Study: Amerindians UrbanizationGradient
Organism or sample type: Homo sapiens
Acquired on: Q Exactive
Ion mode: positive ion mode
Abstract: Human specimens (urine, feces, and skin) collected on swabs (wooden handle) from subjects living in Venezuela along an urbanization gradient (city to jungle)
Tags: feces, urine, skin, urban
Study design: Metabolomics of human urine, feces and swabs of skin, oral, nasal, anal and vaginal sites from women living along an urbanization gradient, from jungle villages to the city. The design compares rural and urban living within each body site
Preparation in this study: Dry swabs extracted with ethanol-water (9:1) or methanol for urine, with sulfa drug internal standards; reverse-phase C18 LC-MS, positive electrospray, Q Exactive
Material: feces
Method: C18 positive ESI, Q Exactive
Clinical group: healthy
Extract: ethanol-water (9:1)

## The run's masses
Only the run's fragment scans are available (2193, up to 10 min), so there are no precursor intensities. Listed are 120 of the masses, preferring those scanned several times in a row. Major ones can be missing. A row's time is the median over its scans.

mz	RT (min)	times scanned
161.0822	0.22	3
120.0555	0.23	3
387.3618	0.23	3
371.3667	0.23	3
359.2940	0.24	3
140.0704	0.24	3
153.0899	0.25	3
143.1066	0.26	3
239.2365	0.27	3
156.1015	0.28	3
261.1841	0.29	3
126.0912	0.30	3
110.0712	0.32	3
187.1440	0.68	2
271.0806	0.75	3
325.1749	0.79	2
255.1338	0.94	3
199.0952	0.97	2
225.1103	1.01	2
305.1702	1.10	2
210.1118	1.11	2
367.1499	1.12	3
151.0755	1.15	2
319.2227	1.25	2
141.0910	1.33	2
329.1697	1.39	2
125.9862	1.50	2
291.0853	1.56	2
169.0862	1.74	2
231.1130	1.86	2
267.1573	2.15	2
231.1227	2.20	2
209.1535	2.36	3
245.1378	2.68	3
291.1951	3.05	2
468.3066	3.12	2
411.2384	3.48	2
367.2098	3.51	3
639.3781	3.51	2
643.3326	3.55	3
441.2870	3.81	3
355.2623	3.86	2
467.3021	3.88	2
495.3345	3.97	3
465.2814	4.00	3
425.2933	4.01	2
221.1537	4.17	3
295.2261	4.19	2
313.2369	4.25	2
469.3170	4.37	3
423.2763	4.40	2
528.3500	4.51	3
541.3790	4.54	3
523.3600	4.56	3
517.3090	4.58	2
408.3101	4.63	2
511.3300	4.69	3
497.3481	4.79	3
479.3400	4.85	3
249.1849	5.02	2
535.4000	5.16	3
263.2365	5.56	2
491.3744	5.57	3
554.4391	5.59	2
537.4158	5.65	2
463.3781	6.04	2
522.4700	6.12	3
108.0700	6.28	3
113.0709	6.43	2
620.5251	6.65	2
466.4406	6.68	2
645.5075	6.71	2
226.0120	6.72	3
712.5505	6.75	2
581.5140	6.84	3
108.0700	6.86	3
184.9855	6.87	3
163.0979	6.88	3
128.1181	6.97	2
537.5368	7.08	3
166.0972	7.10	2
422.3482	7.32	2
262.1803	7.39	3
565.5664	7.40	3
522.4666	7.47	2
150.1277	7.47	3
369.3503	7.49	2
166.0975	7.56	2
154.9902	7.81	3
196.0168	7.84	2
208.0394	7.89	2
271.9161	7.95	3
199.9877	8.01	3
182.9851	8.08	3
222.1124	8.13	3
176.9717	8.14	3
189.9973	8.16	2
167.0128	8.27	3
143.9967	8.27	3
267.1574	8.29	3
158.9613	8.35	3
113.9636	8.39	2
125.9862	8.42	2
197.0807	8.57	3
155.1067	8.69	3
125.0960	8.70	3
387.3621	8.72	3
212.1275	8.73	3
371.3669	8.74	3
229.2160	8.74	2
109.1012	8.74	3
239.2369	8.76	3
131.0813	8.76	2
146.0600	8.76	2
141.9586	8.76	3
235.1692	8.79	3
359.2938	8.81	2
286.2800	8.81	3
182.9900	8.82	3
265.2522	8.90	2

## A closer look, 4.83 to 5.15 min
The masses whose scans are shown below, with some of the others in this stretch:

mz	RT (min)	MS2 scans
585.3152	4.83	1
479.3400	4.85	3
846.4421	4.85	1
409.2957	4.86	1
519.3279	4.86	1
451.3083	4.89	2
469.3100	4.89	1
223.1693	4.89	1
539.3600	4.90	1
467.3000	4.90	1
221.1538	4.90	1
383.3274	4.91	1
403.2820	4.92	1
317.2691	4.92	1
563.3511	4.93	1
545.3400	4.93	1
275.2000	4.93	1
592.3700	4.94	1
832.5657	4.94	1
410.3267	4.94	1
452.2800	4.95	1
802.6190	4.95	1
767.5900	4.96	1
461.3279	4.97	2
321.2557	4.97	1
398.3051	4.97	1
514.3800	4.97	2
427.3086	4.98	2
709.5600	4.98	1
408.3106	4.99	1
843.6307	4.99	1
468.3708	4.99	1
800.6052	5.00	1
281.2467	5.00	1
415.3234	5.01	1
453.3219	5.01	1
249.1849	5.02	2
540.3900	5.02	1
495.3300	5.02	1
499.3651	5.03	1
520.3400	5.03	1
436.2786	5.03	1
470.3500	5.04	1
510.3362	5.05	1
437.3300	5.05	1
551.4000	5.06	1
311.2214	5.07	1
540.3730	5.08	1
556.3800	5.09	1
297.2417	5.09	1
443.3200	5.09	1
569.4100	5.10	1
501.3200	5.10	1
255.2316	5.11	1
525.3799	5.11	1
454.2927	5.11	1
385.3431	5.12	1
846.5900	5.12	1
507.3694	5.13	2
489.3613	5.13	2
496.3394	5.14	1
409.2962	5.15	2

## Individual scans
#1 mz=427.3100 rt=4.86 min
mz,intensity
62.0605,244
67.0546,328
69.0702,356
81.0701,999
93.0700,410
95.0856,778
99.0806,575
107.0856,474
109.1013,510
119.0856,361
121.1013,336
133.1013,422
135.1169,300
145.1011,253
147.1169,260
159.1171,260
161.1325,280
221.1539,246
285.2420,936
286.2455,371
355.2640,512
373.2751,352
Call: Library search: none. No formula scored well. Small ions: 161.1325 C12H17+, 159.1171 C12H15+, 147.1169 C11H15+, 145.1011 C11H13+, 119.0856 C9H11+, 109.1013 C8H13+, 107.0856 C8H11+, 95.0856 C7H11+, 93.0700 C7H9+, 81.0701 C6H9+, 69.0702 C5H9+, 67.0546 C5H7+, 62.0605 C2H8NO+.

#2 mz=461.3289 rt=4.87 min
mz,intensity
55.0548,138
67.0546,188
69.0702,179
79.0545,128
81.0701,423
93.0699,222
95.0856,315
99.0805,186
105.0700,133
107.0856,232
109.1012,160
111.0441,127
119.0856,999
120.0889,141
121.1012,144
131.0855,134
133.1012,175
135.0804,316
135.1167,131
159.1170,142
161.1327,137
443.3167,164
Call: Ion formula probably C28H45O5+. A better scan would help confirm this.
Peak formulas, by exact mass:
- 443.3167: C28H43O4+ (H2O lost)
- 161.1327: C12H17+
- 159.1170: C12H15+
- 135.0804: C9H11O+
- 131.0855: C10H11+
- 119.0856: C9H11+
- 111.0441: C6H7O2+
- 109.1012: C8H13+
- 107.0856: C8H11+
- 105.0700: C8H9+
- 99.0805: C6H11O+
- 95.0856: C7H11+
- 93.0699: C7H9+
- 81.0701: C6H9+
- 79.0545: C6H7+
- 69.0702: C5H9+
- 67.0546: C5H7+
- 55.0548: C4H7+

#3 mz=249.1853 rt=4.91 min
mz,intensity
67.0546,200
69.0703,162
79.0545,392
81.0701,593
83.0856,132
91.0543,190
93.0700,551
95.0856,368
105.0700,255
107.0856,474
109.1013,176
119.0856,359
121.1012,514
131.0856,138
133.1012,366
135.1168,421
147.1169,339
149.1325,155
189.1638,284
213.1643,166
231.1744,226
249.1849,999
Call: Composition C16H25O2+; not identified further.
Peak formulas, by exact mass:
- 249.1849: C16H25O2+ precursor
- 231.1744: C16H23O+ (H2O lost)
- 213.1643: C16H21+ (2 H2O lost)
- 189.1638: C14H21+ (C2H4O2 lost)
- 149.1325: C11H17+ (C5H8O2 lost)
- 147.1169: C11H15+ (C5H10O2 lost)
- 131.0856: C10H11+ (C6H14O2 lost)
- 119.0856: C9H11+ (C7H14O2 lost)
- 109.1013: C8H13+ (C8H12O2 lost)
- 107.0856: C8H11+ (C8H14O2 lost)
- 105.0700: C8H9+ (C8H16O2 lost)
- 95.0856: C7H11+ (C9H14O2 lost)
- 93.0700: C7H9+ (C9H16O2 lost)
- 91.0543: C7H7+ (C9H18O2 lost)
- 83.0856: C6H11+ (C10H14O2 lost)
- 81.0701: C6H9+ (C10H16O2 lost)
- 79.0545: C6H7+ (C10H18O2 lost)
- 69.0703: C5H9+ (C11H16O2 lost)
- 67.0546: C5H7+ (C11H18O2 lost)

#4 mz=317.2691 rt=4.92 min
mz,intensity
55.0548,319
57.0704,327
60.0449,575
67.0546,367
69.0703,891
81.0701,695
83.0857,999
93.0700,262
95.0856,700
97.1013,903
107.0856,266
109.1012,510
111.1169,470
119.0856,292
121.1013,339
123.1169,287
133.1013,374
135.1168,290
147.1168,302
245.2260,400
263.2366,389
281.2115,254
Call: Likely 9,10-Dihydroxystearic acid, CCCCCCCCC(O)C(O)CCCCCCCC(=O)O or a close isomer (C18H36O4, [M+H]+). Class: Fatty Acyls.
Peak formulas, by exact mass:
- 263.2366: C18H31O+ (3 H2O lost)
- 245.2260: C18H29+
- 147.1168: C11H15+
- 123.1169: C9H15+
- 119.0856: C9H11+
- 111.1169: C8H15+
- 109.1012: C8H13+
- 107.0856: C8H11+
- 97.1013: C7H13+
- 95.0856: C7H11+
- 93.0700: C7H9+
- 83.0857: C6H11+
- 81.0701: C6H9+
- 69.0703: C5H9+
- 67.0546: C5H7+
- 57.0704: C4H9+
- 55.0548: C4H7+

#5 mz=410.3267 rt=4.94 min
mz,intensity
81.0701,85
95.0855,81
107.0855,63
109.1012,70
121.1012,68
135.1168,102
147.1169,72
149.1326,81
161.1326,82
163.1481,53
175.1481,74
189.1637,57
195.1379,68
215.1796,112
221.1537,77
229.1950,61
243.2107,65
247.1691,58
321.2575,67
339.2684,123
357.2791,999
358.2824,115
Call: [M+NH4]+ of Deoxycholic acid (C24H40O4); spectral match. CC(CCC(=O)O)C1CCC2C3CCC4CC(O)CCC4(C)C3CC(O)C12C The isomer ChenoDeoxyCholic acid (CC(CCC(=O)O)C1CCC2C3C(O)CC4CC(O)CCC4(C)C3CCC12C) fits about as well. (Lipids and lipid-like molecules / Steroids and steroid derivatives).
Peak formulas, by exact mass:
- 357.2791: C24H37O2+ (2 H2O + NH3 lost)
- 339.2684: C24H35O+
- 321.2575: C24H33+
- 221.1537: C14H21O2+ (C10H23NO2 lost)
- 215.1796: C16H23+
- 195.1379: C12H19O2+
- 189.1637: C14H21+
- 175.1481: C13H19+
- 163.1481: C12H19+
- 161.1326: C12H17+
- 149.1326: C11H17+
- 147.1169: C11H15+
- 109.1012: C8H13+
- 107.0855: C8H11+
- 95.0855: C7H11+
- 81.0701: C6H9+

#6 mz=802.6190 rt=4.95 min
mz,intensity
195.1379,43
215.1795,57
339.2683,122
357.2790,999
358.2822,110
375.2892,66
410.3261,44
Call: Comes out with scan 5, and the two masses fit one molecule, C24H40O4, as [M+NH4]+ there and [2M+NH4]+ here. Going by this scan only: Likely ChenoDeoxyCholic acid, CC(CCC(=O)O)C1CCC2C3C(O)CC4CC(O)CCC4(C)C3CCC12C or a close isomer (C24H40O4, [2M+NH4]+). Class: Steroids and steroid derivatives. This ion alone may not settle the call.
Peak formulas, by exact mass:
- 410.3261: C24H44NO4+
- 375.2892: C24H39O3+
- 357.2790: C24H37O2+
- 339.2683: C24H35O+
- 215.1795: C16H23+
- 195.1379: C12H19O2+

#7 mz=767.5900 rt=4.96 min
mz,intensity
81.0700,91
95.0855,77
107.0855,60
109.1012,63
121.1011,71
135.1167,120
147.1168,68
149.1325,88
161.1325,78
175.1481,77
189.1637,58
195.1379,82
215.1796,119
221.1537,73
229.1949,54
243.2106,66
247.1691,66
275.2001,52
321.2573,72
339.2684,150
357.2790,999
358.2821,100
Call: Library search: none. No formula scored well. Small ions: 161.1325 C12H17+, 149.1325 C11H17+, 147.1168 C11H15+, 109.1012 C8H13+, 107.0855 C8H11+, 95.0855 C7H11+, 81.0700 C6H9+.

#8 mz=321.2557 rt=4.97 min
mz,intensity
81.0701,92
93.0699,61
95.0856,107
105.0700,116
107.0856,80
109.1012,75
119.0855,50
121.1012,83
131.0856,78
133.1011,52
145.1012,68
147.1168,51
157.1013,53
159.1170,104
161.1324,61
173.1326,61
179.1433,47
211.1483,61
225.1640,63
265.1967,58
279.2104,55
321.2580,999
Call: Ion formula probably C24H33+. This spectrum alone may not be enough to confirm it.
Peak formulas, by exact mass:
- 321.2580: C24H33+ precursor
- 279.2104: C21H27+ (C3H6 lost)
- 265.1967: C20H25+ (C4H8 lost)
- 225.1640: C17H21+ (C7H12 lost)
- 211.1483: C16H19+ (C8H14 lost)
- 173.1326: C13H17+ (C11H16 lost)
- 161.1324: C12H17+ (C12H16 lost)
- 159.1170: C12H15+ (C12H18 lost)
- 157.1013: C12H13+ (C12H20 lost)
- 147.1168: C11H15+ (C13H18 lost)
- 145.1012: C11H13+ (C13H20 lost)
- 131.0856: C10H11+ (C14H22 lost)
- 119.0855: C9H11+
- 109.1012: C8H13+
- 107.0856: C8H11+
- 105.0700: C8H9+
- 95.0856: C7H11+
- 93.0699: C7H9+
- 81.0701: C6H9+

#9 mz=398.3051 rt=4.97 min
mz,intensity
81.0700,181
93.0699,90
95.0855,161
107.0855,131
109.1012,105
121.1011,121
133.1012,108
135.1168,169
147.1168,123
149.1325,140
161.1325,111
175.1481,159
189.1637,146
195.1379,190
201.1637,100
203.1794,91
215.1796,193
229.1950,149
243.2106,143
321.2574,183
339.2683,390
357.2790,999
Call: Ion formula probably C26H40NO2+.
Peak formulas, by exact mass:
- 357.2790: C24H37O2+ (C2H3N lost)
- 339.2683: C24H35O+ (C2H5NO lost)
- 321.2574: C24H33+ (C2H7NO2 lost)
- 243.2106: C18H27+ (C8H13NO2 lost)
- 229.1950: C17H25+ (C9H15NO2 lost)
- 215.1796: C16H23+ (C10H17NO2 lost)
- 203.1794: C15H23+ (C11H17NO2 lost)
- 201.1637: C15H21+ (C11H19NO2 lost)
- 195.1379: C12H19O2+
- 189.1637: C14H21+
- 175.1481: C13H19+
- 161.1325: C12H17+
- 149.1325: C11H17+
- 147.1168: C11H15+
- 109.1012: C8H13+
- 107.0855: C8H11+
- 95.0855: C7H11+
- 93.0699: C7H9+
- 81.0700: C6H9+
Ranked candidates for C26H43NO4 [M+H-2H2O]+:
- CC(=O)NC1CC2CC(O)CCC2(C)C2CCC3(C)C(C(C)CCC(=O)O)CCC3C12, p=0.10
- CC(=O)NC1CCC2(C)C(C1)CC(O)C1C2CCC2(C)C(C(C)CCC(=O)O)CCC12 (in silico), p=0.07
- not listed, p=0.83

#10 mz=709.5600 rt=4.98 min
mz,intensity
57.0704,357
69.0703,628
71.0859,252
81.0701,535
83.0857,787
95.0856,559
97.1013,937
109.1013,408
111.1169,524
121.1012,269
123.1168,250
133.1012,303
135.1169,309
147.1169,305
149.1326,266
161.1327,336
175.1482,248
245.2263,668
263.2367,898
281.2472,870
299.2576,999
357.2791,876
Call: Ion formula probably C42H77O8+. A better scan would help confirm this.
Peak formulas, by exact mass:
- 357.2791: C24H37O2+
- 299.2576: C18H35O3+
- 281.2472: C18H33O2+
- 263.2367: C18H31O+
- 245.2263: C18H29+
- 175.1482: C13H19+
- 161.1327: C12H17+
- 149.1326: C11H17+
- 147.1169: C11H15+
- 123.1168: C9H15+
- 111.1169: C8H15+
- 109.1013: C8H13+
- 97.1013: C7H13+
- 95.0856: C7H11+
- 83.0857: C6H11+
- 81.0701: C6H9+
- 71.0859: C5H11+
- 69.0703: C5H9+
- 57.0704: C4H9+

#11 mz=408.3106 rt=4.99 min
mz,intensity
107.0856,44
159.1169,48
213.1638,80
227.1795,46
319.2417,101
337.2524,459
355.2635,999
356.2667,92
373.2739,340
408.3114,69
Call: Composition C24H42NO4+; not identified further. Class: Steroids and steroid derivatives.
Peak formulas, by exact mass:
- 408.3114: C24H42NO4+ precursor
- 373.2739: C24H37O3+ (H2O + NH3 lost)
- 355.2635: C24H35O2+ (2 H2O + NH3 lost)
- 337.2524: C24H33O+
- 319.2417: C24H31+
- 213.1638: C16H21+
- 159.1169: C12H15+
- 107.0856: C8H11+

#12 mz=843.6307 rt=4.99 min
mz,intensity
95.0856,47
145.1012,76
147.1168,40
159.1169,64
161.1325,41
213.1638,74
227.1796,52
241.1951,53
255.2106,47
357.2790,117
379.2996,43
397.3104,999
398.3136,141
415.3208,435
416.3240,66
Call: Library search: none. No formula scored well. Small ions: 159.1169 C12H15+, 145.1012 C11H13+.

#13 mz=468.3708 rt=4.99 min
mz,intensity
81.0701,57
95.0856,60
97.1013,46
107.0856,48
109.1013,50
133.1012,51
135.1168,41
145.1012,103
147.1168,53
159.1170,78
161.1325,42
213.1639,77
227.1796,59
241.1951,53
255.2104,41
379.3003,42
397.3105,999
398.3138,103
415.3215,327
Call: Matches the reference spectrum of trihydroxycholestanoic acid. Formula C27H46O5, ion [M+NH4]+, structure CC(CCCC(C)C1CCC2C3C(O)CC4CC(O)CCC4(C)C3CC(O)C12C)C(=O)O. (Lipids and lipid-like molecules > Steroids and steroid derivatives).
Peak formulas, by exact mass:
- 415.3215: C27H43O3+ (2 H2O + NH3 lost)
- 397.3105: C27H41O2+
- 379.3003: C27H39O+
- 255.2104: C19H27+
- 241.1951: C18H25+
- 227.1796: C17H23+
- 213.1639: C16H21+
- 161.1325: C12H17+
- 159.1170: C12H15+
- 147.1168: C11H15+
- 145.1012: C11H13+
- 109.1013: C8H13+
- 107.0856: C8H11+
- 97.1013: C7H13+
- 95.0856: C7H11+
- 81.0701: C6H9+

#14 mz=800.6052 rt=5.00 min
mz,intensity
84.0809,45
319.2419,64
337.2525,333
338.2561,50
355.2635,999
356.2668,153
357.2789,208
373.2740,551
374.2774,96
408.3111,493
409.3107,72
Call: Ion formula probably C48H82NO8+. This ion alone may not settle the call.
Peak formulas, by exact mass:
- 409.3107: C28H41O2+
- 408.3111: C24H42NO4+
- 373.2740: C24H37O3+
- 357.2789: C24H37O2+
- 355.2635: C24H35O2+
- 337.2525: C24H33O+
- 319.2419: C24H31+

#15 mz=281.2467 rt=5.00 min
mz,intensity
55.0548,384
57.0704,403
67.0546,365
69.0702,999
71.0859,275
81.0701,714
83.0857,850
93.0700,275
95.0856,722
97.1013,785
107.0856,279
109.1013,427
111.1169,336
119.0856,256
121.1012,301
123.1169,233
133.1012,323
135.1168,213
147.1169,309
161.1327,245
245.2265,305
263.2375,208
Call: Comes out with scan 4, and together they fit one molecule, C18H36O4, as [M+H]+ there and [M+H-2H2O]+ here. The ion is then C18H33O2+.
Peak formulas, by exact mass:
- 263.2375: C18H31O+ (H2O lost)
- 245.2265: C18H29+ (2 H2O lost)
- 147.1169: C11H15+
- 123.1169: C9H15+ (C9H18O2 lost)
- 119.0856: C9H11+
- 111.1169: C8H15+ (C10H18O2 lost)
- 109.1013: C8H13+ (C10H20O2 lost)
- 107.0856: C8H11+ (C10H22O2 lost)
- 97.1013: C7H13+ (C11H20O2 lost)
- 95.0856: C7H11+ (C11H22O2 lost)
- 93.0700: C7H9+ (C11H24O2 lost)
- 83.0857: C6H11+ (C12H22O2 lost)
- 81.0701: C6H9+
- 71.0859: C5H11+
- 69.0702: C5H9+
- 67.0546: C5H7+
- 57.0704: C4H9+
- 55.0548: C4H7+

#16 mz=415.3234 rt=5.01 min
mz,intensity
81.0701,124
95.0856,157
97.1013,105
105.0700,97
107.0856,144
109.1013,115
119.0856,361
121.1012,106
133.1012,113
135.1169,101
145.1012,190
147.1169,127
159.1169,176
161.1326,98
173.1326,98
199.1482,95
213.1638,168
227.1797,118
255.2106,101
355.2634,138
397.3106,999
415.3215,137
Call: Comes out with scan 13, and the two masses fit one molecule, C27H46O5, as [M+NH4]+ there and [M+H-2H2O]+ here. So this ion is probably C27H43O3+.
Peak formulas, by exact mass:
- 415.3215: C27H43O3+ precursor
- 397.3106: C27H41O2+ (H2O lost)
- 355.2634: C24H35O2+ (C3H8O lost)
- 255.2106: C19H27+ (C8H16O3 lost)
- 227.1797: C17H23+ (C10H20O3 lost)
- 213.1638: C16H21+
- 199.1482: C15H19+
- 173.1326: C13H17+
- 161.1326: C12H17+
- 159.1169: C12H15+
- 147.1169: C11H15+
- 145.1012: C11H13+
- 119.0856: C9H11+
- 109.1013: C8H13+
- 107.0856: C8H11+
- 105.0700: C8H9+
- 97.1013: C7H13+
- 95.0856: C7H11+
- 81.0701: C6H9+

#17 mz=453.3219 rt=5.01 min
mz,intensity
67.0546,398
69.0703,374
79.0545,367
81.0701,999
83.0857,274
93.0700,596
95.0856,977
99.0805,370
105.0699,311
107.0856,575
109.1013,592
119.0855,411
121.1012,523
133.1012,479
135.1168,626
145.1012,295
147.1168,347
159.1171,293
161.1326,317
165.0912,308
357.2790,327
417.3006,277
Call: Ion formula probably C26H45O6+.
Peak formulas, by exact mass:
- 417.3006: C26H41O4+ (2 H2O lost)
- 357.2790: C24H37O2+
- 165.0912: C10H13O2+
- 161.1326: C12H17+
- 159.1171: C12H15+
- 147.1168: C11H15+
- 145.1012: C11H13+
- 119.0855: C9H11+
- 109.1013: C8H13+
- 107.0856: C8H11+
- 105.0699: C8H9+
- 99.0805: C6H11O+
- 95.0856: C7H11+
- 93.0700: C7H9+
- 83.0857: C6H11+
- 81.0701: C6H9+
- 79.0545: C6H7+
- 69.0703: C5H9+
- 67.0546: C5H7+

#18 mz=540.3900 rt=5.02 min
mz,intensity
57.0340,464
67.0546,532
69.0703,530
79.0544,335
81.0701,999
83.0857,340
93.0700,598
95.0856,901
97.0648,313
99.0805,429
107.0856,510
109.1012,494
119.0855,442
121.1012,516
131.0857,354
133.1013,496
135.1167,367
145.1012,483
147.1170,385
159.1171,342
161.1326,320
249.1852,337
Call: Ion C30H54NO7+, likely [M+NH4]+ of C30H50O7; structure open.
Peak formulas, by exact mass:
- 249.1852: C16H25O2+
- 161.1326: C12H17+
- 159.1171: C12H15+
- 147.1170: C11H15+
- 145.1012: C11H13+
- 131.0857: C10H11+
- 119.0855: C9H11+
- 109.1012: C8H13+
- 107.0856: C8H11+
- 99.0805: C6H11O+
- 97.0648: C6H9O+
- 95.0856: C7H11+
- 93.0700: C7H9+
- 83.0857: C6H11+
- 81.0701: C6H9+
- 79.0544: C6H7+
- 69.0703: C5H9+
- 67.0546: C5H7+
- 57.0340: C3H5O+

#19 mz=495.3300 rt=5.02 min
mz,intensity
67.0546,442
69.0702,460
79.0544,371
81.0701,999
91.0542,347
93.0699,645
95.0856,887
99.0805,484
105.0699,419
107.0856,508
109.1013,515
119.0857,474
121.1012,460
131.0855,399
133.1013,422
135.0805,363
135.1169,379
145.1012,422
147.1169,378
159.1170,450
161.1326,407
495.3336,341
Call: Composition C28H47O7+; not identified further.
Peak formulas, by exact mass:
- 495.3336: C28H47O7+ precursor
- 161.1326: C12H17+
- 159.1170: C12H15+
- 147.1169: C11H15+
- 145.1012: C11H13+
- 135.0805: C9H11O+
- 131.0855: C10H11+
- 119.0857: C9H11+
- 109.1013: C8H13+
- 107.0856: C8H11+
- 105.0699: C8H9+
- 99.0805: C6H11O+
- 95.0856: C7H11+
- 93.0699: C7H9+
- 91.0542: C7H7+
- 81.0701: C6H9+
- 79.0544: C6H7+
- 69.0702: C5H9+
- 67.0546: C5H7+
Ranked candidates for C28H46O7 [M+H]+:
- Pladienolide A, CCC(O)C(C)C1OC1CC(C)C=CC=C(C)C1OC(=O)CC(O)CCC(C)(O)C(O)C=CC1C, p=0.10
- CCC(O)C(C)C1OC1CC(C)C=CC=CC1OC(=O)C(C)C(O)CCC(C)(O)C(O)C=CC1C, p=0.07
- CCC(O)C(C)C1OC1CC(C)(O)C=CC=C(C)C1OC(=O)CC(O)CCC(C)(O)CC=CC1C, p=0.04
- CCC(O)C(C)C1OC1CC(C)C=CC=C(C)C1OC(=O)CC(O)CCC(C)(O)CCC(=O)C1C, p=0.03
- not listed, p=0.76

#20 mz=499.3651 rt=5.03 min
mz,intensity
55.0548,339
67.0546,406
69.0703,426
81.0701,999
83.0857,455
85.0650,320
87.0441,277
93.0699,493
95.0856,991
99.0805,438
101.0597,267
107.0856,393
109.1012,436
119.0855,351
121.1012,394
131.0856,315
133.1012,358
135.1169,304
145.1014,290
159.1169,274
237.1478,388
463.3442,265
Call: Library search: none. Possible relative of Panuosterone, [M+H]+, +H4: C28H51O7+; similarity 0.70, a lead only. Candidate ion formulas, none certain: C28H51O7+ 0.19. Losses from the precursor: 2 H2O to 463.3442. Small ions: 159.1169 C12H15+, 145.1014 C11H13+, 131.0856 C10H11+, 119.0855 C9H11+, 109.1012 C8H13+, 107.0856 C8H11+, 95.0856 C7H11+, 93.0699 C7H9+, 87.0441 C4H7O2+, 83.0857 C6H11+, 81.0701 C6H9+, 69.0703 C5H9+, 67.0546 C5H7+, 55.0548 C4H7+.

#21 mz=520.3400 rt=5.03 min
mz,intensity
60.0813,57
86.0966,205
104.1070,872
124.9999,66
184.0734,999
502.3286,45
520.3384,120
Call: Fragments are those of a lysophosphatidylcholine. Mass fits LPC 18:2, C26H50NO7P, as [M+H]+.
Peak formulas, by exact mass:
- 520.3384: C26H51NO7P+ precursor
- 502.3286: C26H49NO6P+ (H2O lost)
- 184.0734: C5H15NO4P+
- 124.9999: C2H6O4P+
- 104.1070: C5H14NO+
- 86.0966: C5H12N+
- 60.0813: C3H10N+

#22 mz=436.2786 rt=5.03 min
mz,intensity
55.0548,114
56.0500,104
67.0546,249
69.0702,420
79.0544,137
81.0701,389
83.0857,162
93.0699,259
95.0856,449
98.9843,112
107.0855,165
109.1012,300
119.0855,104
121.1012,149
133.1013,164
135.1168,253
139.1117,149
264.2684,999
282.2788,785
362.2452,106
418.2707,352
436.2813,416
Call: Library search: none. Candidate ion formulas, none certain: C23H38N3O5+ 0.56. Top candidate: [M+H]+ of C23H37N3O5. Under C23H38N3O5+: fragments: 418.2707 C23H36N3O4+, 362.2452 C20H32N3O3+, 264.2684 C18H34N+, 139.1117 C9H15O+, 119.0855 C9H11+, 109.1012 C8H13+, 107.0855 C8H11+, 95.0856 C7H11+, 93.0699 C7H9+, 83.0857 C6H11+, 81.0701 C6H9+, 79.0544 C6H7+, 69.0702 C5H9+, 67.0546 C5H7+, 56.0500 C3H6N+, 55.0548 C4H7+. Losses from the precursor: H2O to 418.2707.

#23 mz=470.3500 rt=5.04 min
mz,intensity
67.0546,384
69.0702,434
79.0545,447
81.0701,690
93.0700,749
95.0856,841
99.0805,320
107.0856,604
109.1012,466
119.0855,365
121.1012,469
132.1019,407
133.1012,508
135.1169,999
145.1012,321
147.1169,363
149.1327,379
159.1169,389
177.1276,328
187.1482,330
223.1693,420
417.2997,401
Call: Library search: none. Candidate ion formulas, none certain: C26H48NO6+ 0.25. Small ions: 159.1169 C12H15+, 149.1327 C11H17+, 147.1169 C11H15+, 145.1012 C11H13+, 119.0855 C9H11+, 109.1012 C8H13+, 107.0856 C8H11+, 95.0856 C7H11+, 93.0700 C7H9+, 81.0701 C6H9+, 79.0545 C6H7+, 69.0702 C5H9+, 67.0546 C5H7+.

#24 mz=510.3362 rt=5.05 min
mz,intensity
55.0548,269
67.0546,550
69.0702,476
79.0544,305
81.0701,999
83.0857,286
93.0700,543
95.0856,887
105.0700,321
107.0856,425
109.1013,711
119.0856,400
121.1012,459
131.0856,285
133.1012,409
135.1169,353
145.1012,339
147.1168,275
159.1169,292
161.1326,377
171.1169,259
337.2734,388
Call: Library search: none. Candidate ion formulas, none certain: C35H44NO2+ 0.17. Small ions: 171.1169 C13H15+, 161.1326 C12H17+, 159.1169 C12H15+, 147.1168 C11H15+, 145.1012 C11H13+, 131.0856 C10H11+, 119.0856 C9H11+, 109.1013 C8H13+, 107.0856 C8H11+, 105.0700 C8H9+, 95.0856 C7H11+, 93.0700 C7H9+, 83.0857 C6H11+, 81.0701 C6H9+, 79.0544 C6H7+, 69.0702 C5H9+, 67.0546 C5H7+, 55.0548 C4H7+.

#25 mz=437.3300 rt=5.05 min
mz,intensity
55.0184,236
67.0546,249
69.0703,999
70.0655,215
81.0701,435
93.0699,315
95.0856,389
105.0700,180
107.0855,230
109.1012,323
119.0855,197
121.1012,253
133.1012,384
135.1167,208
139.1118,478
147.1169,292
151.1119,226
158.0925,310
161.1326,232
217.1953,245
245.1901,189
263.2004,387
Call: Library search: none. No formula scored well. Small ions: 161.1326 C12H17+, 147.1169 C11H15+, 119.0855 C9H11+, 109.1012 C8H13+, 107.0855 C8H11+, 105.0700 C8H9+, 95.0856 C7H11+, 93.0699 C7H9+, 81.0701 C6H9+, 70.0655 C4H8N+, 69.0703 C5H9+, 67.0546 C5H7+, 55.0184 C3H3O+.

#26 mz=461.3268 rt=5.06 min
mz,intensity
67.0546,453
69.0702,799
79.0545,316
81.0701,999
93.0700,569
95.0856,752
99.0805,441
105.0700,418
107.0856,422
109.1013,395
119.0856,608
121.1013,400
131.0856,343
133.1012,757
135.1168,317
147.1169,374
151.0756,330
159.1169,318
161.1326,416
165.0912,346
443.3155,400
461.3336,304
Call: Composition C28H45O5+; not identified further.
Peak formulas, by exact mass:
- 443.3155: C28H43O4+ (H2O lost)
- 165.0912: C10H13O2+
- 161.1326: C12H17+
- 159.1169: C12H15+
- 151.0756: C9H11O2+
- 147.1169: C11H15+
- 131.0856: C10H11+
- 119.0856: C9H11+
- 109.1013: C8H13+
- 107.0856: C8H11+
- 105.0700: C8H9+
- 99.0805: C6H11O+
- 95.0856: C7H11+
- 93.0700: C7H9+
- 81.0701: C6H9+
- 79.0545: C6H7+
- 69.0702: C5H9+
- 67.0546: C5H7+

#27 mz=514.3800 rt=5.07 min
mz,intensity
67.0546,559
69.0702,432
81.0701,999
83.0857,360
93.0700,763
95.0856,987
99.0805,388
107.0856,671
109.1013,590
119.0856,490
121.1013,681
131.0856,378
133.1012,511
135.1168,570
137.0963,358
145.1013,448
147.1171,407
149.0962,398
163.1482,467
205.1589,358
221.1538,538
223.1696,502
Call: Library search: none. No formula scored well. Small ions: 163.1482 C12H19+, 147.1171 C11H15+, 145.1013 C11H13+, 131.0856 C10H11+, 119.0856 C9H11+, 109.1013 C8H13+, 107.0856 C8H11+, 95.0856 C7H11+, 93.0700 C7H9+, 83.0857 C6H11+, 81.0701 C6H9+, 69.0702 C5H9+, 67.0546 C5H7+.

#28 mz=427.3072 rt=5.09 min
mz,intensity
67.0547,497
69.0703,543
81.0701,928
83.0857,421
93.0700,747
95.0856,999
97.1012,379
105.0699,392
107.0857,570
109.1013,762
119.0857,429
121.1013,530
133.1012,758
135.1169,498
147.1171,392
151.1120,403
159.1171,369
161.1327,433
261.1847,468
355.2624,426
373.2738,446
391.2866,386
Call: Ion formula probably C24H43O6+. This ion alone may not settle the call.
Peak formulas, by exact mass:
- 391.2866: C24H39O4+ (2 H2O lost)
- 373.2738: C24H37O3+ (3 H2O lost)
- 355.2624: C24H35O2+
- 161.1327: C12H17+
- 159.1171: C12H15+
- 151.1120: C10H15O+
- 147.1171: C11H15+
- 119.0857: C9H11+
- 109.1013: C8H13+
- 107.0857: C8H11+
- 105.0699: C8H9+
- 97.1012: C7H13+
- 95.0856: C7H11+
- 93.0700: C7H9+
- 83.0857: C6H11+
- 81.0701: C6H9+
- 69.0703: C5H9+
- 67.0547: C5H7+

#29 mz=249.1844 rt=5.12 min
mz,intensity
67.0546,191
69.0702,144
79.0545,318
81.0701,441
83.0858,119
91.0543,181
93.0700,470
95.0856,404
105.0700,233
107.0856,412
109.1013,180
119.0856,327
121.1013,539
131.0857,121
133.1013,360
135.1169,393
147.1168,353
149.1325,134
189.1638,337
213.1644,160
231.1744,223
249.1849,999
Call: Composition C16H25O2+; not identified further.
Peak formulas, by exact mass:
- 249.1849: C16H25O2+ precursor
- 231.1744: C16H23O+ (H2O lost)
- 213.1644: C16H21+ (2 H2O lost)
- 189.1638: C14H21+ (C2H4O2 lost)
- 149.1325: C11H17+ (C5H8O2 lost)
- 147.1168: C11H15+ (C5H10O2 lost)
- 131.0857: C10H11+ (C6H14O2 lost)
- 119.0856: C9H11+ (C7H14O2 lost)
- 109.1013: C8H13+ (C8H12O2 lost)
- 107.0856: C8H11+ (C8H14O2 lost)
- 105.0700: C8H9+ (C8H16O2 lost)
- 95.0856: C7H11+ (C9H14O2 lost)
- 93.0700: C7H9+ (C9H16O2 lost)
- 91.0543: C7H7+ (C9H18O2 lost)
- 83.0858: C6H11+ (C10H14O2 lost)
- 81.0701: C6H9+ (C10H16O2 lost)
- 79.0545: C6H7+ (C10H18O2 lost)
- 69.0702: C5H9+ (C11H16O2 lost)
- 67.0546: C5H7+ (C11H18O2 lost)

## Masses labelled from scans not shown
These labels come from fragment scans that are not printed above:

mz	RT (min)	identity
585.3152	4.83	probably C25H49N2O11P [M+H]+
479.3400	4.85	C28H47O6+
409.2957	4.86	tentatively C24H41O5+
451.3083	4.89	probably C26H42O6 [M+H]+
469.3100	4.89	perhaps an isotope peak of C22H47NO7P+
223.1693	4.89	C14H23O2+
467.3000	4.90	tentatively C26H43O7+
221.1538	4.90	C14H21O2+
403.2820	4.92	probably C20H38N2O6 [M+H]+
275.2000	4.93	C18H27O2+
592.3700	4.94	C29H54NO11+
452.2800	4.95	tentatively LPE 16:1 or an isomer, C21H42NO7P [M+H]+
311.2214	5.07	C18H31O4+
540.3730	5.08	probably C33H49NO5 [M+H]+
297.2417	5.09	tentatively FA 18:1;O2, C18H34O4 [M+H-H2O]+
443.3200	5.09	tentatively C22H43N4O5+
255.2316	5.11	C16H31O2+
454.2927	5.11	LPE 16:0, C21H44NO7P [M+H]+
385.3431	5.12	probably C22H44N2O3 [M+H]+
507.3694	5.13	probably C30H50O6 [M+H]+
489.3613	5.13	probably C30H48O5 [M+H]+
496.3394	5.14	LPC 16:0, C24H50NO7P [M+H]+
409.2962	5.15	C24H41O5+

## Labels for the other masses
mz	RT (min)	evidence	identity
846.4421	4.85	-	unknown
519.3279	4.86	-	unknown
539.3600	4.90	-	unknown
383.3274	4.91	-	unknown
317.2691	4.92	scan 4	likely 9,10-Dihydroxystearic acid or an isomer, C18H36O4 [M+H]+
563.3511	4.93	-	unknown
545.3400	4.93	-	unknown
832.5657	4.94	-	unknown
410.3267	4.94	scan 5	putatively Deoxycholic acid or an isomer, C24H40O4 [M+NH4]+
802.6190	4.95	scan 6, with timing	likely ChenoDeoxyCholic acid or an isomer, C24H40O4 [2M+NH4]+, though it may just be [2M+NH4]+ of the molecule that gives 410.3267 (putatively Deoxycholic acid or an isomer)
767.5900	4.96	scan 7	unknown
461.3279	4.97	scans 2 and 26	tentatively C28H45O5+
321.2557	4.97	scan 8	tentatively C24H33+
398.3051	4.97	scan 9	tentatively C26H40NO2+
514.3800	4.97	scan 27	unknown
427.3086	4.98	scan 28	tentatively C24H43O6+
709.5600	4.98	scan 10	tentatively C42H77O8+
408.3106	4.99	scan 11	C24H42NO4+
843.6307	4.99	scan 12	unknown
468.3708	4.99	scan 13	putatively trihydroxycholestanoic acid, C27H46O5 [M+NH4]+
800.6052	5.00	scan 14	tentatively C48H82NO8+
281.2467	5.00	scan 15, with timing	probably [M+H-2H2O]+ of the molecule that gives 317.2691 (likely 9,10-Dihydroxystearic acid or an isomer)
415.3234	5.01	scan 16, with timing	probably [M+H-2H2O]+ of the molecule that gives 468.3708 (putatively trihydroxycholestanoic acid)
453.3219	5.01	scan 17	tentatively C26H45O6+
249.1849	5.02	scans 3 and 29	C16H25O2+
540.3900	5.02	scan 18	probably C30H50O7 [M+NH4]+
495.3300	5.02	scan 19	C28H47O7+
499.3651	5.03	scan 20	unknown
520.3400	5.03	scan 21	LPC 18:2, C26H50NO7P [M+H]+
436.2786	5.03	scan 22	unknown
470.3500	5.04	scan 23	unknown
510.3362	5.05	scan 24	unknown
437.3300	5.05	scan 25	unknown
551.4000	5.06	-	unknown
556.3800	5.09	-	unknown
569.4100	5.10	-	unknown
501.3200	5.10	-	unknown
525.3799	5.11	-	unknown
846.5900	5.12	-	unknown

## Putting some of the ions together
- At 4.92 min, 2 masses probably come from one molecule, likely 9,10-Dihydroxystearic acid or an isomer (C18H36O4): 317.2691 [M+H]+ and 281.2467 [M+H-2H2O]+.
- At 4.99 min, 2 masses probably come from one molecule, putatively trihydroxycholestanoic acid (C27H46O5): 468.3708 [M+NH4]+ and 415.3234 [M+H-2H2O]+.